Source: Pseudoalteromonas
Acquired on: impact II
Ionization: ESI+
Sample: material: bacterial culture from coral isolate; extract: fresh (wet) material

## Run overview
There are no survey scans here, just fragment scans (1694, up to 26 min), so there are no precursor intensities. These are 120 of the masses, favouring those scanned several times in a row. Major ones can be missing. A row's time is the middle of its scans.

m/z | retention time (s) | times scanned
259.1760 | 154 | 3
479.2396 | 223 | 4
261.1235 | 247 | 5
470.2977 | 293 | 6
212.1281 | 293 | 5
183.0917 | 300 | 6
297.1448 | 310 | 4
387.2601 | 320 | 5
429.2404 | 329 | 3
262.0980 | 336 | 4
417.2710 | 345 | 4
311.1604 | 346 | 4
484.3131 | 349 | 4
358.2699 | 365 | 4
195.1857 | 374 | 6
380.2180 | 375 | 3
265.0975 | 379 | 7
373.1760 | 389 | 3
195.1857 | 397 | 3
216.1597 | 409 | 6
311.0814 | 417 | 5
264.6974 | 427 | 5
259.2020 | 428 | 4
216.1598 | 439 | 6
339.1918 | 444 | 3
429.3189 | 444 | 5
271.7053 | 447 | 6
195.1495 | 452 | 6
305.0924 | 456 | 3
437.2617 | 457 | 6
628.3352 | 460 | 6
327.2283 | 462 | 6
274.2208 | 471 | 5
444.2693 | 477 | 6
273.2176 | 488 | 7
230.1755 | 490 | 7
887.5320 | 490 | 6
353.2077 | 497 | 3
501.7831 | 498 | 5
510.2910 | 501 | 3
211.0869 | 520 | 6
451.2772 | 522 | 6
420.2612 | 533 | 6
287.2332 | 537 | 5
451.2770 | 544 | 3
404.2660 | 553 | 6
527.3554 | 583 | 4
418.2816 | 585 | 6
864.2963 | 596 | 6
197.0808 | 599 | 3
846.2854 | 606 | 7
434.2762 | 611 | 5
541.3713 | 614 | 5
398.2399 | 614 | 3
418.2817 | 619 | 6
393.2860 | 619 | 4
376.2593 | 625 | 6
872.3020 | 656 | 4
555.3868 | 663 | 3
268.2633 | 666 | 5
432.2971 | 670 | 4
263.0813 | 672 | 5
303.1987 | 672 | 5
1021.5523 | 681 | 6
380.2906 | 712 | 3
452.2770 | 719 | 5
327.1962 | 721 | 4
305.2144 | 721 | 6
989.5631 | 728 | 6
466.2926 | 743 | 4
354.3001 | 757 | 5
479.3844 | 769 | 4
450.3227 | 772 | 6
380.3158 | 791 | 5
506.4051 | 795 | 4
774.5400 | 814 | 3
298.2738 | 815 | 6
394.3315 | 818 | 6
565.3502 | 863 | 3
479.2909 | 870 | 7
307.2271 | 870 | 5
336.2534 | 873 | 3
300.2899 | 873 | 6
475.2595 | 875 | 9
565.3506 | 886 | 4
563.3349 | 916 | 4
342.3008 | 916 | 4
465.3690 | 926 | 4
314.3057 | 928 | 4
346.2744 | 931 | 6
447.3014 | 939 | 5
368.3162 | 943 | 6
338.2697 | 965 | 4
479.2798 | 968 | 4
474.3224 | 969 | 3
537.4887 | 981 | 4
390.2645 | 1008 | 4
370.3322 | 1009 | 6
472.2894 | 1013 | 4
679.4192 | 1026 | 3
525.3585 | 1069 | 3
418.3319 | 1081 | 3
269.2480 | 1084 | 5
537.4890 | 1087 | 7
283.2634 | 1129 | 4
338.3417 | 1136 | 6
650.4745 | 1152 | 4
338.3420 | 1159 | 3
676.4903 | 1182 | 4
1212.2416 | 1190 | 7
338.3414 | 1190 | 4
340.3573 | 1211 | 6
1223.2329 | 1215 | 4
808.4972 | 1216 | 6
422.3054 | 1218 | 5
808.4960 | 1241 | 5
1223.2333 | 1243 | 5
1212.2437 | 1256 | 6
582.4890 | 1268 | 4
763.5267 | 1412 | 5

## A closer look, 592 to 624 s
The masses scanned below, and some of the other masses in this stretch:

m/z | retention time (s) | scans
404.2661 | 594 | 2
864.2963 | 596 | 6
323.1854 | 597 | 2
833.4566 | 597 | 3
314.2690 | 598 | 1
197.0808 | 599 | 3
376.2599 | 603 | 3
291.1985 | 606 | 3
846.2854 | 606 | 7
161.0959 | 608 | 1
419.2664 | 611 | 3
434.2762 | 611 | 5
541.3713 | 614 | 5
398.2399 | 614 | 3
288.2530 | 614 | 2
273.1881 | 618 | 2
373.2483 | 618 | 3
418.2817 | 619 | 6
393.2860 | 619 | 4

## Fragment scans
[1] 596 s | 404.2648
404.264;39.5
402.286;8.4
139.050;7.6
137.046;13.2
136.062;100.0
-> Likely formula C21H33N5O3 ([M+H]+, ion C21H34N5O3+). A better scan would help confirm this. Confidence 0.81.
Possible structures for C21H33N5O3 [M+H]+ (probability):
- O=C(O)CCCCCCCCCCCCCCC(=O)Nc1ncnc2nc[nH]c12 (in silico) 16%
- not listed 84%
Fragment ions:
- 404.264 = C21H34N5O3+ (precursor)
- 139.050 = C6H7N2O2+
- 137.046 = C5H5N4O+
- 136.062 = C5H6N5+

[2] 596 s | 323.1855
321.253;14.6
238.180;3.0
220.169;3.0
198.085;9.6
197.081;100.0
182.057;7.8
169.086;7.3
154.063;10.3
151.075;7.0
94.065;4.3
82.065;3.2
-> Likely formula C18H26O5 ([M+H]+, ion C18H27O5+). Confidence 0.94.
Possible structures for C18H26O5 [M+H]+ (probability):
- COC1=C(OC)C(=O)C(CCCCCCCCC=O)=C(C)C1=O 33%
- COc1c(O)c(C)c(CC=C(C)CCCC(C)=O)c(O)c1OC (in silico) 5%
- 4-methyl-6-(2,3,4,5-tetramethoxy-6-methylphenyl)hex-4-enal, COc1c(C)c(CC=C(C)CCC=O)c(OC)c(OC)c1OC 4%
- not listed 58%
Fragment ions:
- 197.081 = C10H13O4+ (loss of C8H14O)
- 169.086 = C9H13O3+ (loss of C9H14O2)
- 154.063 = C8H10O3+•
- 151.075 = C9H11O2+ (loss of C9H16O3)

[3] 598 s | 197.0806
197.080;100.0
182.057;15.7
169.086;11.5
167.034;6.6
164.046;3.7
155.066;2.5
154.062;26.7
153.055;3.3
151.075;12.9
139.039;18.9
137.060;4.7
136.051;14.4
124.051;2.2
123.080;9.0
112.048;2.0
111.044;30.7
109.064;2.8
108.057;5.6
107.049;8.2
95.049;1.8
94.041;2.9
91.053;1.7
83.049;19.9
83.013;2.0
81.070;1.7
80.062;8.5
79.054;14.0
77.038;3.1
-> Ion formula C10H13O4+; adduct and structure open. Confidence 1.00.
Fragment ions:
- 197.080 = C10H13O4+ (precursor)
- 182.057 = C9H10O4+•
- 169.086 = C9H13O3+ (loss of CO)
- 167.034 = C8H7O4+ (loss of C2H6)
- 164.046 = C9H8O3+•
- 154.062 = C8H10O3+•
- 153.055 = C8H9O3+ (loss of C2H4O)
- 151.075 = C9H11O2+ (loss of CH2O2)
- 139.039 = C7H7O3+ (loss of C3H6O)
- 137.060 = C8H9O2+ (loss of C2H4O2)
- 136.051 = C8H8O2+•
- 123.080 = C8H11O+ (loss of C2H2O3)
- 111.044 = C6H7O2+ (loss of C4H6O2)
- 109.064 = C7H9O+ (loss of C3H4O3)
- 108.057 = C7H8O+•
- 107.049 = C7H7O+ (loss of C3H6O3)
- 95.049 = C6H7O+ (loss of C4H6O3)
- 91.053 = C7H7+ (loss of C3H6O4)
- 83.049 = C5H7O+ (loss of C5H6O3)
- 83.013 = C4H3O2+ (loss of C6H10O2)
- 81.070 = C6H9+ (loss of C4H4O4)
- 79.054 = C6H7+ (loss of C4H6O4)
- 77.038 = C6H5+ (loss of C4H8O4)

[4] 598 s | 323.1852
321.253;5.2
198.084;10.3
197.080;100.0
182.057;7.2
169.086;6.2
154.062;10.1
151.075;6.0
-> Likely formula C18H26O5 ([M+H]+, ion C18H27O5+). Confidence 0.93.
Possible structures for C18H26O5 [M+H]+ (probability):
- COC1=C(OC)C(=O)C(CCCCCCCCC=O)=C(C)C1=O 33%
- COc1c(O)c(C)c(CC=C(C)CCCC(C)=O)c(O)c1OC (in silico) 5%
- 4-methyl-6-(2,3,4,5-tetramethoxy-6-methylphenyl)hex-4-enal, COc1c(C)c(CC=C(C)CCC=O)c(OC)c(OC)c1OC 4%
- not listed 58%
Fragment ions:
- 197.080 = C10H13O4+ (loss of C8H14O)
- 169.086 = C9H13O3+ (loss of C9H14O2)
- 154.062 = C8H10O3+•
- 151.075 = C9H11O2+ (loss of C9H16O3)

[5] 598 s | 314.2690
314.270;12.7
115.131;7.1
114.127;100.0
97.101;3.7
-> Likely formula C18H35NO3 ([M+H]+, ion C18H36NO3+). Confidence 0.82.
Possible structures for C18H35NO3 [M+H]+ (probability):
- CCCCCCCCCC(=O)NC(CCCCCC)C(=O)O (in silico) 15%
- not listed 85%
Fragment ions:
- 314.270 = C18H36NO3+ (precursor)
- 114.127 = C7H16N+

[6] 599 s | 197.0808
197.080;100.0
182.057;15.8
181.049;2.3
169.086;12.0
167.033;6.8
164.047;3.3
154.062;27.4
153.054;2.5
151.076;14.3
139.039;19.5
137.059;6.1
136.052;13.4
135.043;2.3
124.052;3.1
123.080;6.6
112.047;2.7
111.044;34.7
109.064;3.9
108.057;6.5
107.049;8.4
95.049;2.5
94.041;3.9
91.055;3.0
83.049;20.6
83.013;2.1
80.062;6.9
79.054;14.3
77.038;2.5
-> Ion formula C10H13O4+; adduct and structure open. Confidence 1.00.
Fragment ions:
- 197.080 = C10H13O4+ (precursor)
- 182.057 = C9H10O4+•
- 181.049 = C9H9O4+ (loss of CH4)
- 169.086 = C9H13O3+ (loss of CO)
- 167.033 = C8H7O4+ (loss of C2H6)
- 154.062 = C8H10O3+•
- 153.054 = C8H9O3+ (loss of C2H4O)
- 151.076 = C9H11O2+ (loss of CH2O2)
- 139.039 = C7H7O3+ (loss of C3H6O)
- 137.059 = C8H9O2+ (loss of C2H4O2)
- 136.052 = C8H8O2+•
- 135.043 = C8H7O2+ (loss of C2H6O2)
- 123.080 = C8H11O+ (loss of C2H2O3)
- 111.044 = C6H7O2+ (loss of C4H6O2)
- 109.064 = C7H9O+ (loss of C3H4O3)
- 108.057 = C7H8O+•
- 107.049 = C7H7O+ (loss of C3H6O3)
- 95.049 = C6H7O+ (loss of C4H6O3)
- 94.041 = C6H6O+•
- 91.055 = C7H7+ (loss of C3H6O4)
- 83.049 = C5H7O+ (loss of C5H6O3)
- 83.013 = C4H3O2+ (loss of C6H10O2)
- 79.054 = C6H7+ (loss of C4H6O4)
- 77.038 = C6H5+ (loss of C4H8O4)

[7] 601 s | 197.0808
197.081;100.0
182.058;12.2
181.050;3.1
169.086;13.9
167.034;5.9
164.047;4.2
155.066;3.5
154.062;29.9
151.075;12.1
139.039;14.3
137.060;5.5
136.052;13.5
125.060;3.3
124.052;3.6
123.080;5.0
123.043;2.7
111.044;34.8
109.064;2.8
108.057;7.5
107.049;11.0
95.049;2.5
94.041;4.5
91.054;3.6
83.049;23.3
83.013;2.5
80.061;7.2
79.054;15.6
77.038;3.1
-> Ion formula C10H13O4+; adduct and structure open. Confidence 1.00.
Fragment ions:
- 197.081 = C10H13O4+ (precursor)
- 182.058 = C9H10O4+•
- 181.050 = C9H9O4+ (loss of CH4)
- 169.086 = C9H13O3+ (loss of CO)
- 167.034 = C8H7O4+ (loss of C2H6)
- 164.047 = C9H8O3+•
- 154.062 = C8H10O3+•
- 151.075 = C9H11O2+ (loss of CH2O2)
- 139.039 = C7H7O3+ (loss of C3H6O)
- 137.060 = C8H9O2+ (loss of C2H4O2)
- 136.052 = C8H8O2+•
- 125.060 = C7H9O2+ (loss of C3H4O2)
- 124.052 = C7H8O2+•
- 123.080 = C8H11O+ (loss of C2H2O3)
- 123.043 = C7H7O2+ (loss of C3H6O2)
- 111.044 = C6H7O2+ (loss of C4H6O2)
- 109.064 = C7H9O+ (loss of C3H4O3)
- 108.057 = C7H8O+•
- 107.049 = C7H7O+ (loss of C3H6O3)
- 95.049 = C6H7O+ (loss of C4H6O3)
- 94.041 = C6H6O+•
- 91.054 = C7H7+ (loss of C3H6O4)
- 83.049 = C5H7O+ (loss of C5H6O3)
- 83.013 = C4H3O2+ (loss of C6H10O2)
- 79.054 = C6H7+ (loss of C4H6O4)
- 77.038 = C6H5+ (loss of C4H8O4)

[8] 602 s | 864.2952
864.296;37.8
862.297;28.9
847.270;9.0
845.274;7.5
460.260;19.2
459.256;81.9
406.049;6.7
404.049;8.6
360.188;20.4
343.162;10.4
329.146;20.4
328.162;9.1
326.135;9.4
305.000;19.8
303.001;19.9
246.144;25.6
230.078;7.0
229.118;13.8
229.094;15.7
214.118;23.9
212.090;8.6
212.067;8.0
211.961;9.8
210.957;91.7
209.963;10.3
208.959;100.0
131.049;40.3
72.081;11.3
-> Small ions: 72.081 C4H10N+. No confident formula. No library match.

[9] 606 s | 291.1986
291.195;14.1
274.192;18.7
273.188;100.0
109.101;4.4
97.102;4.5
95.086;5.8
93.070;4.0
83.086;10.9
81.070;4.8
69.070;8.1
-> Likely formula C15H30O3S ([M+H]+, ion C15H31O3S+). A better scan would help confirm this. Confidence 0.71.
Fragment ions:
- 273.188 = C15H29O2S+ (loss of H2O)
- 109.101 = C8H13+
- 97.102 = C7H13+ (loss of C8H18O3S)
- 95.086 = C7H11+
- 93.070 = C7H9+
- 83.086 = C6H11+
- 81.070 = C6H9+
- 69.070 = C5H9+

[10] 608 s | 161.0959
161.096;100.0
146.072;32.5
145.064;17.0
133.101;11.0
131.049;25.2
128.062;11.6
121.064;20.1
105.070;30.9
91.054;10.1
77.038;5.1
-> Ion formula C11H13O+; adduct and structure open. Confidence 1.00.
Possible structures (probability):
- 2,8-dimethyl-3,4-dihydro-2H-chromen-4-ol, Cc1cccc2c1OC(C)CC2O as [M+H-H2O]+ 4%
- 2,6-dimethyl-2H-chromene, Cc1ccc2c(c1)C=CC(C)O2 as [M+H]+ 3%
- 2,7-dimethyl-2H-chromene, Cc1ccc2c(c1)OC(C)C=C2 as [M+H]+ 3%
- Cc1ccc2c(c1)C(O)C(C)CO2 as [M+H-H2O]+ (in silico) 3%
- not listed 87%
Fragment ions:
- 161.096 = C11H13O+ (precursor)
- 146.072 = C10H10O+•
- 145.064 = C10H9O+ (loss of CH4)
- 133.101 = C10H13+ (loss of CO)
- 131.049 = C9H7O+ (loss of C2H6)
- 128.062 = C10H8+•
- 121.064 = C8H9O+ (loss of C3H4)
- 105.070 = C8H9+ (loss of C3H4O)
- 91.054 = C7H7+ (loss of C4H6O)
- 77.038 = C6H5+ (loss of C5H8O)

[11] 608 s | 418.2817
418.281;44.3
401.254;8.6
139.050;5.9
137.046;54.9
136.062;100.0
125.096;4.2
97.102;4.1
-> Likely formula C22H35N5O3 ([M+H]+, ion C22H36N5O3+). Confidence 0.81.
Possible structures for C22H35N5O3 [M+H]+ (probability):
- O=C(O)CCCCCCCCCCCCCCCC(=O)Nc1ncnc2nc[nH]c12 (in silico) 16%
- CCCCCCCCCCCC(=O)Nc1ncnc2c1ncn2C1CCC(CO)O1 7%
- not listed 77%
Fragment ions:
- 418.281 = C22H36N5O3+ (precursor)
- 401.254 = C22H33N4O3+ (loss of NH3)
- 137.046 = C5H5N4O+
- 136.062 = C5H6N5+
- 125.096 = C8H13O+
- 97.102 = C7H13+

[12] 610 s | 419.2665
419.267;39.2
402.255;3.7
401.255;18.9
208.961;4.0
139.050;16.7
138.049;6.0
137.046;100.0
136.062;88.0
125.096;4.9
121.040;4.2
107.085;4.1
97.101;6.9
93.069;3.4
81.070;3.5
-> Losses from the precursor: H2O to 401.255. Small ions: 139.050 C6H7N2O2+, 137.046 C5H5N4O+, 136.062 C5H6N5+, 97.101 C7H13+. Possible markers: 136.062 (protonated adenine). No confident formula. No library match.

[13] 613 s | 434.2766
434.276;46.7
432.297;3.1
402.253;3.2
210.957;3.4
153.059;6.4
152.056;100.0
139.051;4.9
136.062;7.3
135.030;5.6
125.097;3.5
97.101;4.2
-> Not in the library, but it fragments like a known compound (C=C1C(COC(=O)CCCCCCCC)C(O)CC1n1cnc2c(=O)[nH]c(N)nc21) offset by +16.0313 = +CH4. Ion C22H36N5O4+, neutral C22H35N5O4. The scaffold is a hypothesis.
Fragment ions:
- 434.276 = C22H36N5O4+ (precursor)
- 152.056 = C5H6N5O+
- 135.030 = C5H3N4O+
- 97.101 = C7H13+

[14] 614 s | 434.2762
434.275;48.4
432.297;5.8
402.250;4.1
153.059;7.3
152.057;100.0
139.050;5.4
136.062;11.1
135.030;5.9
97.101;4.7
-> Likely formula C22H35N5O4 ([M+H]+, ion C22H36N5O4+). Confidence 0.85.
Possible structures for C22H35N5O4 [M+H]+ (probability):
- O=C(O)CCCCCCCCCCCCCCCC(=O)Nc1nc2[nH]cnc2c(=O)[nH]1 (in silico) 20%
- not listed 80%
Fragment ions:
- 434.275 = C22H36N5O4+ (precursor)
- 402.250 = C21H32N5O3+ (loss of CH4O)
- 152.057 = C5H6N5O+
- 139.050 = C6H7N2O2+
- 136.062 = C5H6N5+
- 135.030 = C5H3N4O+
- 97.101 = C7H13+

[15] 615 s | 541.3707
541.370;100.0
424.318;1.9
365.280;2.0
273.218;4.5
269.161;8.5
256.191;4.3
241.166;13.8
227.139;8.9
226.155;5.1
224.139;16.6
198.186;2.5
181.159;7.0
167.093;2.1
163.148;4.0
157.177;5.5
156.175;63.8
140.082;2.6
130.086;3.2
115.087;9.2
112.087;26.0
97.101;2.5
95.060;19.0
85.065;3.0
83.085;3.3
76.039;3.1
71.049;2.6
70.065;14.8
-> Ion formula probably C26H49N6O6+. Confidence 0.64.
Fragment ions:
- 541.370 = C26H49N6O6+ (precursor)
- 273.218 = C14H29N2O3+
- 269.161 = C12H21N4O3+
- 256.191 = C14H26NO3+
- 241.166 = C11H21N4O2+
- 227.139 = C11H19N2O3+
- 226.155 = C11H20N3O2+
- 224.139 = C11H18N3O2+
- 181.159 = C12H21O+
- 163.148 = C12H19+
- 156.175 = C10H22N+
- 140.082 = C6H10N3O+
- 130.086 = C6H12NO2+
- 115.087 = C5H11N2O+
- 112.087 = C5H10N3+
- 95.060 = C5H7N2+
- 85.065 = C5H9O+
- 83.085 = C6H11+
- 76.039 = C2H6NO2+
- 71.049 = C4H7O+
- 70.065 = C4H8N+

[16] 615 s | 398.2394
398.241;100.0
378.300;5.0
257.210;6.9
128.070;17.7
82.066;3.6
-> Tentatively CC(C)(C)C(=O)Nc1cc(NC(=O)C(C)(C)C)cc(NC(=O)C(C)(C)C)c1 (C21H33N3O3, [M+Na]+). Another ion of the same compound would help confirm this. Confidence 0.55.
Fragment ions:
- 398.241 = C21H33N3NaO3+ (precursor)
- 128.070 = C6H10NO2+
- 82.066 = C5H8N+

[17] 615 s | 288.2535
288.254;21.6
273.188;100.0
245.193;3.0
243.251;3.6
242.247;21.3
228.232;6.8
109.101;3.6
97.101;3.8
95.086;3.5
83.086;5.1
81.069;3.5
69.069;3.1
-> Ion formula probably C16H34NO3+. Much of the strong signal is not assigned to this ion.

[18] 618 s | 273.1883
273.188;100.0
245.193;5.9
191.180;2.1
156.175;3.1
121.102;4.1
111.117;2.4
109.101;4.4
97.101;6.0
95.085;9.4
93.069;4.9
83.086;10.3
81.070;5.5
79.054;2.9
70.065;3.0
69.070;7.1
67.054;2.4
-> Losses from the precursor: CO to 245.193. Small ions: 111.117 C8H15+, 109.101 C8H13+, 97.101 C7H13+, 95.085 C7H11+, 83.086 C6H11+, 81.070 C6H9+, 70.065 C4H8N+, 69.070 C5H9+, 67.054 C5H7+. Possible markers: 70.065 (proline immonium). No confident formula. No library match.

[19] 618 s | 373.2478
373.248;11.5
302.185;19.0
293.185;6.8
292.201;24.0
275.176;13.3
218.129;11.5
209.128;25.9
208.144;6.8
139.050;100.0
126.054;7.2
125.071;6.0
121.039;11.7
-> Small ions: 139.050 C6H7N2O2+, 125.071 C6H9N2O+. Candidate ion formulas, none certain: C22H33N2O3+, score 0.23. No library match.

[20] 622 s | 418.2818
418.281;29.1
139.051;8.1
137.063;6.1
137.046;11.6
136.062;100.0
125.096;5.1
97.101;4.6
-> Likely formula C22H35N5O3 ([M+H]+, ion C22H36N5O3+). Confidence 0.80.
Possible structures for C22H35N5O3 [M+H]+ (probability):
- O=C(O)CCCCCCCCCCCCCCCC(=O)Nc1ncnc2nc[nH]c12 (in silico) 16%
- CCCCCCCCCCCC(=O)Nc1ncnc2c1ncn2C1CCC(CO)O1 7%
- not listed 77%
Fragment ions:
- 418.281 = C22H36N5O3+ (precursor)
- 139.051 = C6H7N2O2+
- 137.046 = C5H5N4O+
- 136.062 = C5H6N5+
- 125.096 = C8H13O+
- 97.101 = C7H13+

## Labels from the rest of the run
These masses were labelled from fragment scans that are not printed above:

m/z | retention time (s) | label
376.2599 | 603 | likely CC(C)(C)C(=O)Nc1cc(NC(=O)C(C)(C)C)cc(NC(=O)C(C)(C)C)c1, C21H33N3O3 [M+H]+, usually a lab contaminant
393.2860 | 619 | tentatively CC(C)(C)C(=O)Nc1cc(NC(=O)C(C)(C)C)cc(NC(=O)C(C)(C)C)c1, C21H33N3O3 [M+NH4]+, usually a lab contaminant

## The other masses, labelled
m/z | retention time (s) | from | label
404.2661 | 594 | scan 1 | probably C21H33N5O3 [M+H]+
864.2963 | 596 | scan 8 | no label
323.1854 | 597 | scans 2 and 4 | probably C18H26O5 [M+H]+
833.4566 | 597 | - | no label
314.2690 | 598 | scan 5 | probably C18H35NO3 [M+H]+
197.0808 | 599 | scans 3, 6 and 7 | C10H13O4+
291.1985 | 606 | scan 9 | probably C15H30O3S [M+H]+
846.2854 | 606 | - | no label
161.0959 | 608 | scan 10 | C11H13O+
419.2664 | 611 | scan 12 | no label
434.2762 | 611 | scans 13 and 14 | probably C22H35N5O4 [M+H]+
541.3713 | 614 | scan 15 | tentatively C26H49N6O6+
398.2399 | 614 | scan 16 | tentatively CC(C)(C)C(=O)Nc1cc(NC(=O)C(C)(C)C)cc(NC(=O)C(C)(C)C)c1, C21H33N3O3 [M+Na]+, usually a lab contaminant
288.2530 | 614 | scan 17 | tentatively C16H34NO3+ (the spectrum may be mixed)
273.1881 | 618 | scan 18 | no label
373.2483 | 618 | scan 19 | no label
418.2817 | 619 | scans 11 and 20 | probably C22H35N5O3 [M+H]+